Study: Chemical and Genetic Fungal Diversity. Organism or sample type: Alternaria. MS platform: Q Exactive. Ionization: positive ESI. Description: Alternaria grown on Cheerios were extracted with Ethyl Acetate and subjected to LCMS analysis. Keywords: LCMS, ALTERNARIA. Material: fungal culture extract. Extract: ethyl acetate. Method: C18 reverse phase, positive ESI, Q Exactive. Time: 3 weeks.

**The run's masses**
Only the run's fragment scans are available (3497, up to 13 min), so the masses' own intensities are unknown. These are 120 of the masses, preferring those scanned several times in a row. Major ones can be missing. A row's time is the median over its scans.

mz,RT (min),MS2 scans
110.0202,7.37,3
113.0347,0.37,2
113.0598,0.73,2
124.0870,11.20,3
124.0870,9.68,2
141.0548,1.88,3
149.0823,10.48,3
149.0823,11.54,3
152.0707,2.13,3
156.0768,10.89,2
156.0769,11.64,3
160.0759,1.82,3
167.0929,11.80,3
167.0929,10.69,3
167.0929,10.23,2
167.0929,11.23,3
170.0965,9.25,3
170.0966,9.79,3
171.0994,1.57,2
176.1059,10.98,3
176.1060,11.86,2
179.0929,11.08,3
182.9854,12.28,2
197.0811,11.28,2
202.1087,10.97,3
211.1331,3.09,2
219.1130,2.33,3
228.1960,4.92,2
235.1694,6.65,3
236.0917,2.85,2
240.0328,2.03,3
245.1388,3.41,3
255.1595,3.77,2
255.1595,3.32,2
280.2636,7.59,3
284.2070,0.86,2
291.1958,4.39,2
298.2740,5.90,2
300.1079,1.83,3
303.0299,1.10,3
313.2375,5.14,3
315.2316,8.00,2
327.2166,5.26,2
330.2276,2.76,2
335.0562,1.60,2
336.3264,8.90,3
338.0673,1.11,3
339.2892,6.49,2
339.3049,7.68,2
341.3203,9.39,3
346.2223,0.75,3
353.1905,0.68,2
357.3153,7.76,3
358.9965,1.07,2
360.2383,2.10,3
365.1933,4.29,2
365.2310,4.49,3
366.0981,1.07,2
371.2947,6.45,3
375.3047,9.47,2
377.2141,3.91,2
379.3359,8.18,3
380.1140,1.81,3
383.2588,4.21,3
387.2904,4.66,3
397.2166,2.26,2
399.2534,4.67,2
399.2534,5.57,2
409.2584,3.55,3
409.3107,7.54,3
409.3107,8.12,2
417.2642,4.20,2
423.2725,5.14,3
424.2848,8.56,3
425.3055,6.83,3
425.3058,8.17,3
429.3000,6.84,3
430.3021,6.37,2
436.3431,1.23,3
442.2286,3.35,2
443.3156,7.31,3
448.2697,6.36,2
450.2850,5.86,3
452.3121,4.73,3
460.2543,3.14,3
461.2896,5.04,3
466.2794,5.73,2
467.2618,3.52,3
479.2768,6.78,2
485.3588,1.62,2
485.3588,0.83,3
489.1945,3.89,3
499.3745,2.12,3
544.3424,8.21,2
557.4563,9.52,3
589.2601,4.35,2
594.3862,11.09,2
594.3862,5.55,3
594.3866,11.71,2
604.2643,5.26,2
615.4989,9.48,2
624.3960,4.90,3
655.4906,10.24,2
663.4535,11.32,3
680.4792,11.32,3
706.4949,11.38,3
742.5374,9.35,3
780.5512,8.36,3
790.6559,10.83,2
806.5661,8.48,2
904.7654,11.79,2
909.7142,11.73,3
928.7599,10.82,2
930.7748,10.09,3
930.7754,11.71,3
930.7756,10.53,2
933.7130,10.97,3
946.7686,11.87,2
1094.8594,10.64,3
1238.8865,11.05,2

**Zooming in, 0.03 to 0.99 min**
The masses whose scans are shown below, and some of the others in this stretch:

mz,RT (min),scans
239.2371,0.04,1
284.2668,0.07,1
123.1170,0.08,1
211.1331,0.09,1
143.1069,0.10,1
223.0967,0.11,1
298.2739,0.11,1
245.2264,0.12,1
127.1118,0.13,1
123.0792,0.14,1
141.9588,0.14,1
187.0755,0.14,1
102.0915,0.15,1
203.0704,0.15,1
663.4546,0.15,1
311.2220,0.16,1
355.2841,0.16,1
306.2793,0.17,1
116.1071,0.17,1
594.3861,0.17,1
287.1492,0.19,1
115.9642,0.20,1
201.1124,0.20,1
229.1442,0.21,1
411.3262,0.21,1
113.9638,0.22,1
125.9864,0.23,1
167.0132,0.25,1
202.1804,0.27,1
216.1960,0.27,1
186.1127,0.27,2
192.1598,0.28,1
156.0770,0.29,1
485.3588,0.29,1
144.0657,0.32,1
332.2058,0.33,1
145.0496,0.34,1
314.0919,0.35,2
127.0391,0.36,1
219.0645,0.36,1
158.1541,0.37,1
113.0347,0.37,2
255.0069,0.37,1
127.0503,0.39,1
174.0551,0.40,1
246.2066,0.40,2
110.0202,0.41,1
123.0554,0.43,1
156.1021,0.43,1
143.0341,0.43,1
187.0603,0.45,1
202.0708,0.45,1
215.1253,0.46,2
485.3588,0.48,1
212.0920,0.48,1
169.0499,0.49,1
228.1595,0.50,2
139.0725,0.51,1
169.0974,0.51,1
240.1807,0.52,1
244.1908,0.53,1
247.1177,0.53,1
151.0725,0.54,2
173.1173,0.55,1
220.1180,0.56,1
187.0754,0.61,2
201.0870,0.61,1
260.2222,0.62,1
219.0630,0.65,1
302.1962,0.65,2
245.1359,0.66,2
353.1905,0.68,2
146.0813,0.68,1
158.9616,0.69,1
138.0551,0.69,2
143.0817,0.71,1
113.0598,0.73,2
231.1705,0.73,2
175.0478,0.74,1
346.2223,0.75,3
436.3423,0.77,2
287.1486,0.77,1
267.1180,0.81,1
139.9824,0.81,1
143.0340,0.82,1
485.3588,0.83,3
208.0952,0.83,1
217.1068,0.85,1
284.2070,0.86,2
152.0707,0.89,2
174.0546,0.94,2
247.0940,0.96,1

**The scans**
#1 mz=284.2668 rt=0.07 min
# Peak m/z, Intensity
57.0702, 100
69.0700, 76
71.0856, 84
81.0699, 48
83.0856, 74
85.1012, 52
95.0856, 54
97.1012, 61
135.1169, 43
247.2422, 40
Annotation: By mass alone: 83.0856 C6H11+, 81.0699 C6H9+, 71.0856 C5H11+, 69.0700 C5H9+, 57.0702 C4H9+. No confident formula. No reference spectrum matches.

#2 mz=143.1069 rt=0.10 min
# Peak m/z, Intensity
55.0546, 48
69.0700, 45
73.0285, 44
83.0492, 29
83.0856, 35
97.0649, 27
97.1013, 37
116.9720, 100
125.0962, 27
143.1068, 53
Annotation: C8H15O2+; most likely C8H14O2 as [M+H]+. No structure assigned.
Chance of each structure for C8H14O2 [M+H]+: CCCC1CCCC(=O)O1, p=0.09; other, p=0.91
Annotated peaks: 55.0546 C4H7+ (loss of C4H8O2); 69.0700 C5H9+ (loss of C3H6O2); 73.0285 C3H5O2+ (loss of C5H10); 83.0492 C5H7O+ (loss of C3H8O); 83.0856 C6H11+ (loss of C2H4O2); 97.0649 C6H9O+ (loss of C2H6O); 97.1013 C7H13+ (loss of CH2O2); 125.0962 C8H13O+ (loss of H2O); 143.1068 precursor

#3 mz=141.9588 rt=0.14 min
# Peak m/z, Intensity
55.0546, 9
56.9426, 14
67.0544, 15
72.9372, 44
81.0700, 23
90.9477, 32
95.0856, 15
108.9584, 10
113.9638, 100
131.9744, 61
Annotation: Reads as inorganic or metal-containing ion.

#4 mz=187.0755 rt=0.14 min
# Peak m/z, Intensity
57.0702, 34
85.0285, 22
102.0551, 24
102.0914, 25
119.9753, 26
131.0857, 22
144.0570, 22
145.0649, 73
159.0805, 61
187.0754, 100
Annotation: The ion is C12H11O2+.

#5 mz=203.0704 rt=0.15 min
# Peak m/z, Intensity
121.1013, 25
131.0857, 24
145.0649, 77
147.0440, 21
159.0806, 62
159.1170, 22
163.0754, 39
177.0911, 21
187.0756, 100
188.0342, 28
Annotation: The ion is C12H11O3+.
Annotated peaks: 131.0857 C10H11+ (loss of C2O3); 145.0649 C10H9O+ (loss of C2H2O2); 147.0440 C9H7O2+ (loss of C3H4O); 159.0806 C11H11O+ (loss of CO2)

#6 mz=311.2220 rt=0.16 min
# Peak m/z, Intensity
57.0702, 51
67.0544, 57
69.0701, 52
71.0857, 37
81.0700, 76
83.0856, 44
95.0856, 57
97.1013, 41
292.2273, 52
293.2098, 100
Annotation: The ion is C18H31O4+.
Annotated peaks: 57.0702 C4H9+; 67.0544 C5H7+; 69.0701 C5H9+; 71.0857 C5H11+; 81.0700 C6H9+; 83.0856 C6H11+; 95.0856 C7H11+; 97.1013 C7H13+

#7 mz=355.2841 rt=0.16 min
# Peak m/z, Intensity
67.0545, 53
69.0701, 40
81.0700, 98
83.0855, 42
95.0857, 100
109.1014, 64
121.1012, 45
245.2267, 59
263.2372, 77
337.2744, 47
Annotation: C21H39O4+; most likely C21H38O4 as [M+H]+. No structure assigned.
Annotated peaks: 67.0545 C5H7+; 69.0701 C5H9+; 81.0700 C6H9+; 83.0855 C6H11+; 95.0857 C7H11+; 109.1014 C8H13+; 245.2267 C18H29+; 263.2372 C18H31O+ (loss of C3H8O3); 337.2744 C21H37O3+ (loss of H2O)

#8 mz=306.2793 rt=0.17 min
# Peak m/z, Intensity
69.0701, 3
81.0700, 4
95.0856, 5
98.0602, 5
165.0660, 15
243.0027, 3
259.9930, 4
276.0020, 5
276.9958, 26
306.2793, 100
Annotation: Tentative composition C20H36NO+.

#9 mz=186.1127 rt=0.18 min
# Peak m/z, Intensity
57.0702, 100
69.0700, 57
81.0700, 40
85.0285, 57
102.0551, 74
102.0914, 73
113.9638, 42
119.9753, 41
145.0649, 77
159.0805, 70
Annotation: C9H16NO3+; most likely C9H15NO3 as [M+H]+. No structure assigned.
Annotated peaks: 57.0702 C4H9+; 69.0700 C5H9+; 81.0700 C6H9+; 85.0285 C4H5O2+; 102.0551 C4H8NO2+ (loss of C5H8O); 102.0914 C5H12NO+ (loss of C4H4O2)

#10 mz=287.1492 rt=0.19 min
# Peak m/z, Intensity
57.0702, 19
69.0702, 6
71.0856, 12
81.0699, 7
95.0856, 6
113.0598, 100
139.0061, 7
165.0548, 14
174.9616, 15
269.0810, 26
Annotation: Tentatively C=C(C)C(=O)OCCOCCOCCOC(=O)C(=C)C (C14H22O6, [M+H]+).
Chance of each structure for C14H22O6 [M+H]+: C=C(C)C(=O)OCCOCCOCCOC(=O)C(=C)C, p=0.56; other, p=0.44
Annotated peaks: 57.0702 C4H9+; 69.0702 C5H9+; 71.0856 C5H11+; 81.0699 C6H9+; 95.0856 C7H11+; 113.0598 C6H9O2+

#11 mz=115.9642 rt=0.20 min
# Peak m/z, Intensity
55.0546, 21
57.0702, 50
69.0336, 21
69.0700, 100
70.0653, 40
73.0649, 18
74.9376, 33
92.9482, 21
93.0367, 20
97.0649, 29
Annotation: No confident formula. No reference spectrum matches.

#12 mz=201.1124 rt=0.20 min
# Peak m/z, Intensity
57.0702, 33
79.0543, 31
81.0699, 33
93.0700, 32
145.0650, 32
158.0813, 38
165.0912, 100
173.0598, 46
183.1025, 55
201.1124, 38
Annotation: C10H17O4+; most likely C10H16O4 as [M+H]+. No structure assigned.
Annotated peaks: 57.0702 C4H9+; 79.0543 C6H7+; 81.0699 C6H9+; 93.0700 C7H9+; 165.0912 C10H13O2+ (loss of 2 H2O); 183.1025 C10H15O3+ (loss of H2O); 201.1124 precursor

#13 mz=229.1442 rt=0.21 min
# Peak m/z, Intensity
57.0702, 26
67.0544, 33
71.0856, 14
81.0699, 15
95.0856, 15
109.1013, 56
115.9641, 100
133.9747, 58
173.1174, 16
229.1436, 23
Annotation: C12H21O4+; most likely C12H20O4 as [M+H]+. No structure assigned.
Annotated peaks: 57.0702 C4H9+; 67.0544 C5H7+; 71.0856 C5H11+; 81.0699 C6H9+; 95.0856 C7H11+; 109.1013 C8H13+; 173.1174 C9H17O3+ (loss of C3H4O); 229.1436 precursor

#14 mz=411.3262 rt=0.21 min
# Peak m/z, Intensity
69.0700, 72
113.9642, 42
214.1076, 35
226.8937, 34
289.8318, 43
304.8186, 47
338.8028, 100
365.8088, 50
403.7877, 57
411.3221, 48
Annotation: The ion is C28H43O2+. This scan alone may not settle the call. Much of the strong signal is not assigned to this ion.

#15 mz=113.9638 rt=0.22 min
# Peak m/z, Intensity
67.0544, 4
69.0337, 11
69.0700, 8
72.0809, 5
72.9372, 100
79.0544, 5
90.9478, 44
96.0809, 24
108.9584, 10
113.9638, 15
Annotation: Likely iron adduct ion: FeC2H4NO+. This scan alone may not settle the call.

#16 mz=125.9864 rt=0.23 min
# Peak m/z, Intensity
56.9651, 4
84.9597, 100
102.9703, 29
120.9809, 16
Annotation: Likely calcium adduct ion: CaC3H4NO2+.

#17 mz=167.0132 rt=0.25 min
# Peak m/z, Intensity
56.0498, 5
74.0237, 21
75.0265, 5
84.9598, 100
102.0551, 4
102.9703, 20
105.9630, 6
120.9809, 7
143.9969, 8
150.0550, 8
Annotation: Likely calcium adduct ion: CaC5H7N2O2+. This scan alone may not settle the call.

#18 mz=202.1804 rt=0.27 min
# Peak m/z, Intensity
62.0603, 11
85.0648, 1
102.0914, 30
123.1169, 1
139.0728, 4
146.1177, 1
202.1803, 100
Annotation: Likely 4-Hydroxy-1-(2-hydroxyethyl)-2,2,6,6-tetramethylpiperidine, CC1(C)CC(O)CC(C)(C)N1CCO (C11H23NO2, [M+H]+). Class: Piperidines.
Chance of each structure for C11H23NO2 [M+H]+: 4-Hydroxy-1-(2-hydroxyethyl)-2,2,6,6-tetramethylpiperidine, CC1(C)CC(O)CC(C)(C)N1CCO, p=0.78; 1-(2-hydroxyethyl)-2,2,5,6-tetramethylpiperidin-4-ol, CC1C(O)CC(C)(C)N(CCO)C1C, p=0.04; 1-(2-hydroxyethyl)-2,2,5,5-tetramethylpiperidin-4-ol, CC1(C)CN(CCO)C(C)(C)CC1O, p=0.04; other, p=0.14
Annotated peaks: 62.0603 C2H8NO+; 85.0648 C5H9O+; 102.0914 C5H12NO+; 146.1177 C7H16NO2+ (loss of C4H8); 202.1803 precursor

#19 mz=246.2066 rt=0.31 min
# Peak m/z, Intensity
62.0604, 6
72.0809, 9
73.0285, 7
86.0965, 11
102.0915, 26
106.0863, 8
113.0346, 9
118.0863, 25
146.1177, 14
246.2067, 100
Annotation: C13H28NO3+; most likely C13H27NO3 as [M+H]+. No structure assigned.
Chance of each structure for C13H27NO3 [M+H]+: CC1(C)CC(O)CC(C)(C)N1CCOCCO (in silico), p=0.13; CC1CC(C)C(CN(CCO)CCO)C(O)C1, p=0.04; other, p=0.83
Annotated peaks: 62.0604 C2H8NO+; 72.0809 C4H10N+; 73.0285 C3H5O2+; 86.0965 C5H12N+; 102.0915 C5H12NO+; 106.0863 C4H12NO2+; 118.0863 C5H12NO2+; 146.1177 C7H16NO2+; 246.2067 precursor

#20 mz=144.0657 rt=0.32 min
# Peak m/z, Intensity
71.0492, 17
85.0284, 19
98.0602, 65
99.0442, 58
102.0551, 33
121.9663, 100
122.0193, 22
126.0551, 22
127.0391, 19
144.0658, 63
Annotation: The ion is C6H10NO3+.
Annotated peaks: 71.0492 C4H7O+ (loss of C2H3NO2); 85.0284 C4H5O2+ (loss of C2H5NO); 98.0602 C5H8NO+ (loss of CH2O2); 99.0442 C5H7O2+ (loss of CH3NO); 102.0551 C4H8NO2+ (loss of C2H2O); 126.0551 C6H8NO2+ (loss of H2O); 127.0391 C6H7O3+ (loss of NH3); 144.0658 precursor

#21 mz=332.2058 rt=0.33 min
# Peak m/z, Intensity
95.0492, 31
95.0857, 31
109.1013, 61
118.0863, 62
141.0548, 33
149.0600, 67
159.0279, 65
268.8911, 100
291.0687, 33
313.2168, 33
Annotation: Tentative composition C16H30NO6+. This scan alone may not settle the call.
Annotated peaks: 95.0492 C6H7O+; 95.0857 C7H11+; 109.1013 C8H13+; 141.0548 C7H9O3+; 149.0600 C9H9O2+

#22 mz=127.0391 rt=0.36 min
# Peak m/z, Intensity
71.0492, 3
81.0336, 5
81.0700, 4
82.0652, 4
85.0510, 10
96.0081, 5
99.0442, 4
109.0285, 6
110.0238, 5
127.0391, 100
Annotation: Mass differences fit H2O to 109.0285, CO to 99.0442, CH2O2 to 81.0336. By mass alone: 109.0285 C6H5O2+, 99.0442 C5H7O2+, 96.0081 C4H2NO2+, 81.0336 C5H5O+, 71.0492 C4H7O+. No confident formula. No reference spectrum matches.

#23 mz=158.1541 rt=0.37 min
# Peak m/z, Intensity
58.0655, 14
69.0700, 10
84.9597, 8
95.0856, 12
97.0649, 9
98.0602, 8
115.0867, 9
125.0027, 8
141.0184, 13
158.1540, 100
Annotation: The ion is C9H20NO+.

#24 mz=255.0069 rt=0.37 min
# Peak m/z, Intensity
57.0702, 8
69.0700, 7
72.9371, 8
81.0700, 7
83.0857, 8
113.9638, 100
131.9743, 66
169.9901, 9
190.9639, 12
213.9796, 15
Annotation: Likely iron adduct ion: FeC8H11N2O4+.

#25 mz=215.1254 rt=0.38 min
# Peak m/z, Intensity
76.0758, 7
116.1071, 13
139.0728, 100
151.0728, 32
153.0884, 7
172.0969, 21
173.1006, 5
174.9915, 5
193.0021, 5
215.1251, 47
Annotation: Tentatively 2-N,4-N-bis(methoxymethyl)-1,3,5-triazine-2,4,6-triamine, COCNc1nc(N)nc(NCOC)n1 (C7H14N6O2, [M+H]+). Class: Triazines.
Chance of each structure for C7H14N6O2 [M+H]+: 2-N,4-N-bis(methoxymethyl)-1,3,5-triazine-2,4,6-triamine, COCNc1nc(N)nc(NCOC)n1, p=0.67; 2-N,2-N-bis(methoxymethyl)-1,3,5-triazine-2,4,6-triamine, COCN(COC)c1nc(N)nc(N)n1, p=0.10; other, p=0.23
Annotated peaks: 76.0758 C3H10NO+; 215.1251 precursor

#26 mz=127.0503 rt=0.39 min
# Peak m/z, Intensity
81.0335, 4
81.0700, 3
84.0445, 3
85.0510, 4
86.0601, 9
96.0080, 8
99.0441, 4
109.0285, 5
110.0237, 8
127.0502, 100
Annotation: C5H7N2O2+; most likely C5H6N2O2 as [M+H]+. No structure assigned.

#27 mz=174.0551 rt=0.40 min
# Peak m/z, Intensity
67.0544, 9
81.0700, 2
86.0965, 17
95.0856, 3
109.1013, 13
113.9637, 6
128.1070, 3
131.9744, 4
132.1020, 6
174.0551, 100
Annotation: Tentative composition C10H8NO2+. This scan alone may not settle the call.

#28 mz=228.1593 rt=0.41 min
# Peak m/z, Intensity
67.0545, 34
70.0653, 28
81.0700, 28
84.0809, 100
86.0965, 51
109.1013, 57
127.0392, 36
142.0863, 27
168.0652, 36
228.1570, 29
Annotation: Tentative composition C12H22NO3+.
Annotated peaks: 67.0545 C5H7+; 81.0700 C6H9+; 109.1013 C8H13+; 127.0392 C6H7O3+; 228.1570 precursor

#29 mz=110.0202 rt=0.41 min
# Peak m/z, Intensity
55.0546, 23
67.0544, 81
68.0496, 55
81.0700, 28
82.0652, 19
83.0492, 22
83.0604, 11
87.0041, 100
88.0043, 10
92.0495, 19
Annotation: No confident formula. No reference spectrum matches.

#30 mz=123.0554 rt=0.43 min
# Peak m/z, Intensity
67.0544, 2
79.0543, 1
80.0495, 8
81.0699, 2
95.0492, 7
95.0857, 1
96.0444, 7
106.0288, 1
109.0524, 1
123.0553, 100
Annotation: Likely Nicotinamide, NC(=O)c1cccnc1 (C6H6N2O, [M+H]+). Class: Pyridines and derivatives.
Chance of each structure for C6H6N2O [M+H]+: Nicotinamide, NC(=O)c1cccnc1, p=0.82; other, p=0.18
Annotated peaks: 67.0544 C5H7+ (loss of CN2O); 80.0495 C5H6N+ (loss of HNCO); 96.0444 C5H6NO+ (loss of HCN); 106.0288 C6H4NO+ (loss of NH3); 123.0553 precursor

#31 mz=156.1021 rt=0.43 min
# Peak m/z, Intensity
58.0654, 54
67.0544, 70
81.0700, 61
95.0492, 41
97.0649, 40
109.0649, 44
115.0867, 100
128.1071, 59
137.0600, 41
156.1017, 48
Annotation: The ion is C8H14NO2+.
Chance of each structure for C8H13NO2 [M+H]+: Bemegride, CCC1(C)CC(=O)NC(=O)C1, p=0.23; other, p=0.77
Annotated peaks: 58.0654 C3H8N+ (loss of C5H6O2); 67.0544 C5H7+ (loss of C3H7NO2); 81.0700 C6H9+ (loss of C2H5NO2); 95.0492 C6H7O+ (loss of C2H7NO); 97.0649 C6H9O+ (loss of C2H5NO); 109.0649 C7H9O+ (loss of CH5NO); 128.1071 C7H14NO+ (loss of CO); 156.1017 precursor

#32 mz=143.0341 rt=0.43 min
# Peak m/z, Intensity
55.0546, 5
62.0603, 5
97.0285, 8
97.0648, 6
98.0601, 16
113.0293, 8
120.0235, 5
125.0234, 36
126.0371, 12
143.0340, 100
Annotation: C6H7O4+; most likely C6H6O4 as [M+H]+. No structure assigned.

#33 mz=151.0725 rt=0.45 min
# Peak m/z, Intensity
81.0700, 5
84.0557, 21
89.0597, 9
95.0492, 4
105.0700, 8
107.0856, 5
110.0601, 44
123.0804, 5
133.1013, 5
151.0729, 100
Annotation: By mass alone: 110.0601 C6H8NO+, 95.0492 C6H7O+, 89.0597 C4H9O2+, 84.0557 C3H6N3+, 81.0700 C6H9+. No confident formula. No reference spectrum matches.

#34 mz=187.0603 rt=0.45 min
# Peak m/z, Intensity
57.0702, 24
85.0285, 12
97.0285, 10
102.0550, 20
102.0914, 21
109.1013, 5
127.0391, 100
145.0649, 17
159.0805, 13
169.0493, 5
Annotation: C8H11O5+; most likely C8H10O5 as [M+H]+. No structure assigned.
Annotated peaks: 57.0702 C4H9+; 85.0285 C4H5O2+; 97.0285 C5H5O2+ (loss of C3H6O3); 127.0391 C6H7O3+ (loss of C2H4O2); 169.0493 C8H9O4+ (loss of H2O)

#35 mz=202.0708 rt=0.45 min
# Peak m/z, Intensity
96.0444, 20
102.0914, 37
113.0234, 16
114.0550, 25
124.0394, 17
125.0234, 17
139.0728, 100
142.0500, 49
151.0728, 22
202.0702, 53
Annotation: Tentative composition C8H12NO5+.
Chance of each structure for C8H13NO6 [M+H-H2O]+: CC(=O)NC1C(=O)OC(CO)C(O)C1O, p=0.18; other, p=0.82
Annotated peaks: 96.0444 C5H6NO+; 102.0914 C5H12NO+ (loss of C3O4); 113.0234 C5H5O3+ (loss of C3H7NO2); 114.0550 C5H8NO2+ (loss of C3H4O3); 124.0394 C6H6NO2+ (loss of C2H6O3); 125.0234 C6H5O3+ (loss of C2H7NO2); 142.0500 C6H8NO3+ (loss of C2H4O2); 202.0702 precursor

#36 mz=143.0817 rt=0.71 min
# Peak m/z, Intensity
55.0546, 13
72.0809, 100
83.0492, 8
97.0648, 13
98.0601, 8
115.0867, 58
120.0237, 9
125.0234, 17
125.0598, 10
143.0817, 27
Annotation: C6H11N2O2+; most likely C6H10N2O2 as [M+H]+. No structure assigned.
Chance of each structure for C6H10N2O2 [M+H]+: AC1LGXVR, CC(C)C1NC(=O)NC1=O, p=0.24; other, p=0.76
Annotated peaks: 55.0546 C4H7+ (loss of C2H4N2O2); 72.0809 C4H10N+ (loss of C2HNO2); 83.0492 C5H7O+ (loss of CH4N2O); 98.0601 C5H8NO+ (loss of CH3NO); 115.0867 C5H11N2O+ (loss of CO); 143.0817 precursor

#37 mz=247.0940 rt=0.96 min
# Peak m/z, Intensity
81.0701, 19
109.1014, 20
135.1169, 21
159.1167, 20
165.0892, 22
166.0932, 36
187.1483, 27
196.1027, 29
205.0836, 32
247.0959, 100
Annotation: Mass differences fit C2H2O to 205.0836. By mass alone: 135.1169 C10H15+, 109.1014 C8H13+, 81.0701 C6H9+. No confident formula. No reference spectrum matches.

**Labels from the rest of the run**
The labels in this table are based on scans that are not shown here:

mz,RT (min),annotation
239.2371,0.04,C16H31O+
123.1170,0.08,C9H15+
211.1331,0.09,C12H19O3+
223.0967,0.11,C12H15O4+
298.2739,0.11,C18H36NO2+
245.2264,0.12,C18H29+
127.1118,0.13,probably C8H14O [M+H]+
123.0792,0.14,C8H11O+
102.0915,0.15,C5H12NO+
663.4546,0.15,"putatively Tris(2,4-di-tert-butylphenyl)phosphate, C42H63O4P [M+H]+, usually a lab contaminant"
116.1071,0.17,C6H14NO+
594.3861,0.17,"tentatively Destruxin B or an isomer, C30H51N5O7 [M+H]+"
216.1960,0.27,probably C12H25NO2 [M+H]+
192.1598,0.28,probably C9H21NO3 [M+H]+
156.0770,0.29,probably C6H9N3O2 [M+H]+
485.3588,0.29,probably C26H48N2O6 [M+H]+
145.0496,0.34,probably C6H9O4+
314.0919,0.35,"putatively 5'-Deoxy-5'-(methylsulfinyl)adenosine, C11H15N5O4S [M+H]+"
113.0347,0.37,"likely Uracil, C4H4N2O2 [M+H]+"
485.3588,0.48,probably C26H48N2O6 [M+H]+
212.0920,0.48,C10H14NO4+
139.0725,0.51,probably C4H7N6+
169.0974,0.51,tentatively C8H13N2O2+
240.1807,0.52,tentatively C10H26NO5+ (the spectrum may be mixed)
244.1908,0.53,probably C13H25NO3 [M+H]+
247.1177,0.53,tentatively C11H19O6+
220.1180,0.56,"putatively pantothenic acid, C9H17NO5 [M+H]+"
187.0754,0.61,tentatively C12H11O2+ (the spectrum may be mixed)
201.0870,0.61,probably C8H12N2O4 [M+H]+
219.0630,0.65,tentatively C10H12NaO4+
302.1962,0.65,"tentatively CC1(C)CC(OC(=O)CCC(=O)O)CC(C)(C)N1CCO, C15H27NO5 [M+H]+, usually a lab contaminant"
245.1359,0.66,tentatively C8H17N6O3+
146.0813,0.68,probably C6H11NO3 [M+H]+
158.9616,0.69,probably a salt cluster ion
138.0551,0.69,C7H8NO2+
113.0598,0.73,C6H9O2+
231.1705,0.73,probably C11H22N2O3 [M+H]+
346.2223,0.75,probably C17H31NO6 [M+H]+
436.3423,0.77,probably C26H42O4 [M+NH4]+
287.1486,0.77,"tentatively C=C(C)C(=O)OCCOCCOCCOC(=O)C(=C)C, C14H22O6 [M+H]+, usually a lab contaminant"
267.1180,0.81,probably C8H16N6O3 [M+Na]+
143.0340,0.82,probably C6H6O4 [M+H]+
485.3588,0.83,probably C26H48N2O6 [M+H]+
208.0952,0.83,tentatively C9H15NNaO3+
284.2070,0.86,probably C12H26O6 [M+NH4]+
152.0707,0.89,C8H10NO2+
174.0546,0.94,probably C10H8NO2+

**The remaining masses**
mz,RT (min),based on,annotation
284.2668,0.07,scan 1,no label
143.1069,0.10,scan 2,probably C8H14O2 [M+H]+
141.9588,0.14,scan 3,probably an inorganic or metal-containing ion
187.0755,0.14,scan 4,probably C12H11O2+
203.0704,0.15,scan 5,C12H11O3+
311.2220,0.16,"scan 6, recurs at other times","C18H31O4+ (perhaps background, or a peak's tail)"
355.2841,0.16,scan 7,probably C21H38O4 [M+H]+
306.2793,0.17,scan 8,tentatively C20H36NO+
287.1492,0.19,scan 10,"tentatively C=C(C)C(=O)OCCOCCOCCOC(=O)C(=C)C, C14H22O6 [M+H]+, usually a lab contaminant"
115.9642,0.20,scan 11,no label
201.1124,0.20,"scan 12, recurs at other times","probably C10H16O4 [M+H]+ (perhaps background, or a peak's tail)"
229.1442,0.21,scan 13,probably C12H20O4 [M+H]+
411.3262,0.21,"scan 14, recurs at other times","probably C28H43O2+ (the spectrum may be mixed) (perhaps background, or a peak's tail)"
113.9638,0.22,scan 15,probably an iron adduct ion
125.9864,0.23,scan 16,probably a calcium adduct ion
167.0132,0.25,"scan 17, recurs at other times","probably a calcium adduct ion (perhaps background, or a peak's tail)"
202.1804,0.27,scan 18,"likely 4-Hydroxy-1-(2-hydroxyethyl)-2,2,6,6-tetramethylpiperidine, C11H23NO2 [M+H]+, usually a lab contaminant"
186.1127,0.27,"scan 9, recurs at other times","probably C9H15NO3 [M+H]+ (perhaps background, or a peak's tail)"
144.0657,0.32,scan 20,C6H10NO3+
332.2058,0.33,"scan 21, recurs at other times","tentatively C16H30NO6+ (perhaps background, or a peak's tail)"
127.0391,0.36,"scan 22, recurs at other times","no label (perhaps background, or a peak's tail)"
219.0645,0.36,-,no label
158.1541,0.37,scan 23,probably C9H20NO+
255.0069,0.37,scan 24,probably an iron adduct ion
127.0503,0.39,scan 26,probably C5H6N2O2 [M+H]+
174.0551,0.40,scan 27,tentatively C10H8NO2+
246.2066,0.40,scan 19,probably C13H27NO3 [M+H]+
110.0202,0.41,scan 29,no label
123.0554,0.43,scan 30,"likely Nicotinamide, C6H6N2O [M+H]+"
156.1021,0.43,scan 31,C8H14NO2+
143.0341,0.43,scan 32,probably C6H6O4 [M+H]+
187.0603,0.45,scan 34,probably C8H10O5 [M+H]+
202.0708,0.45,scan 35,tentatively C8H12NO5+
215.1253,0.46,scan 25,"tentatively 2-N,4-N-bis(methoxymethyl)-1,3,5-triazine-2,4,6-triamine, C7H14N6O2 [M+H]+, usually a lab contaminant"
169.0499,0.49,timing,probably [M+H-H2O]+ of the molecule that gives 187.0603 (C8H10O5)
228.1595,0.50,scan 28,tentatively C12H22NO3+
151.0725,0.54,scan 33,no label
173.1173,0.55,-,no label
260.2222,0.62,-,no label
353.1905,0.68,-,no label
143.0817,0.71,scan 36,probably C6H10N2O2 [M+H]+
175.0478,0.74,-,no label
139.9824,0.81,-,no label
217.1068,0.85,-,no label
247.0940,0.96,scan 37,no label

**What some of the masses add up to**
- At 0.45 min, 2 masses probably come from one molecule, C8H10O5: 187.0603 [M+H]+ and 169.0499 [M+H-H2O]+.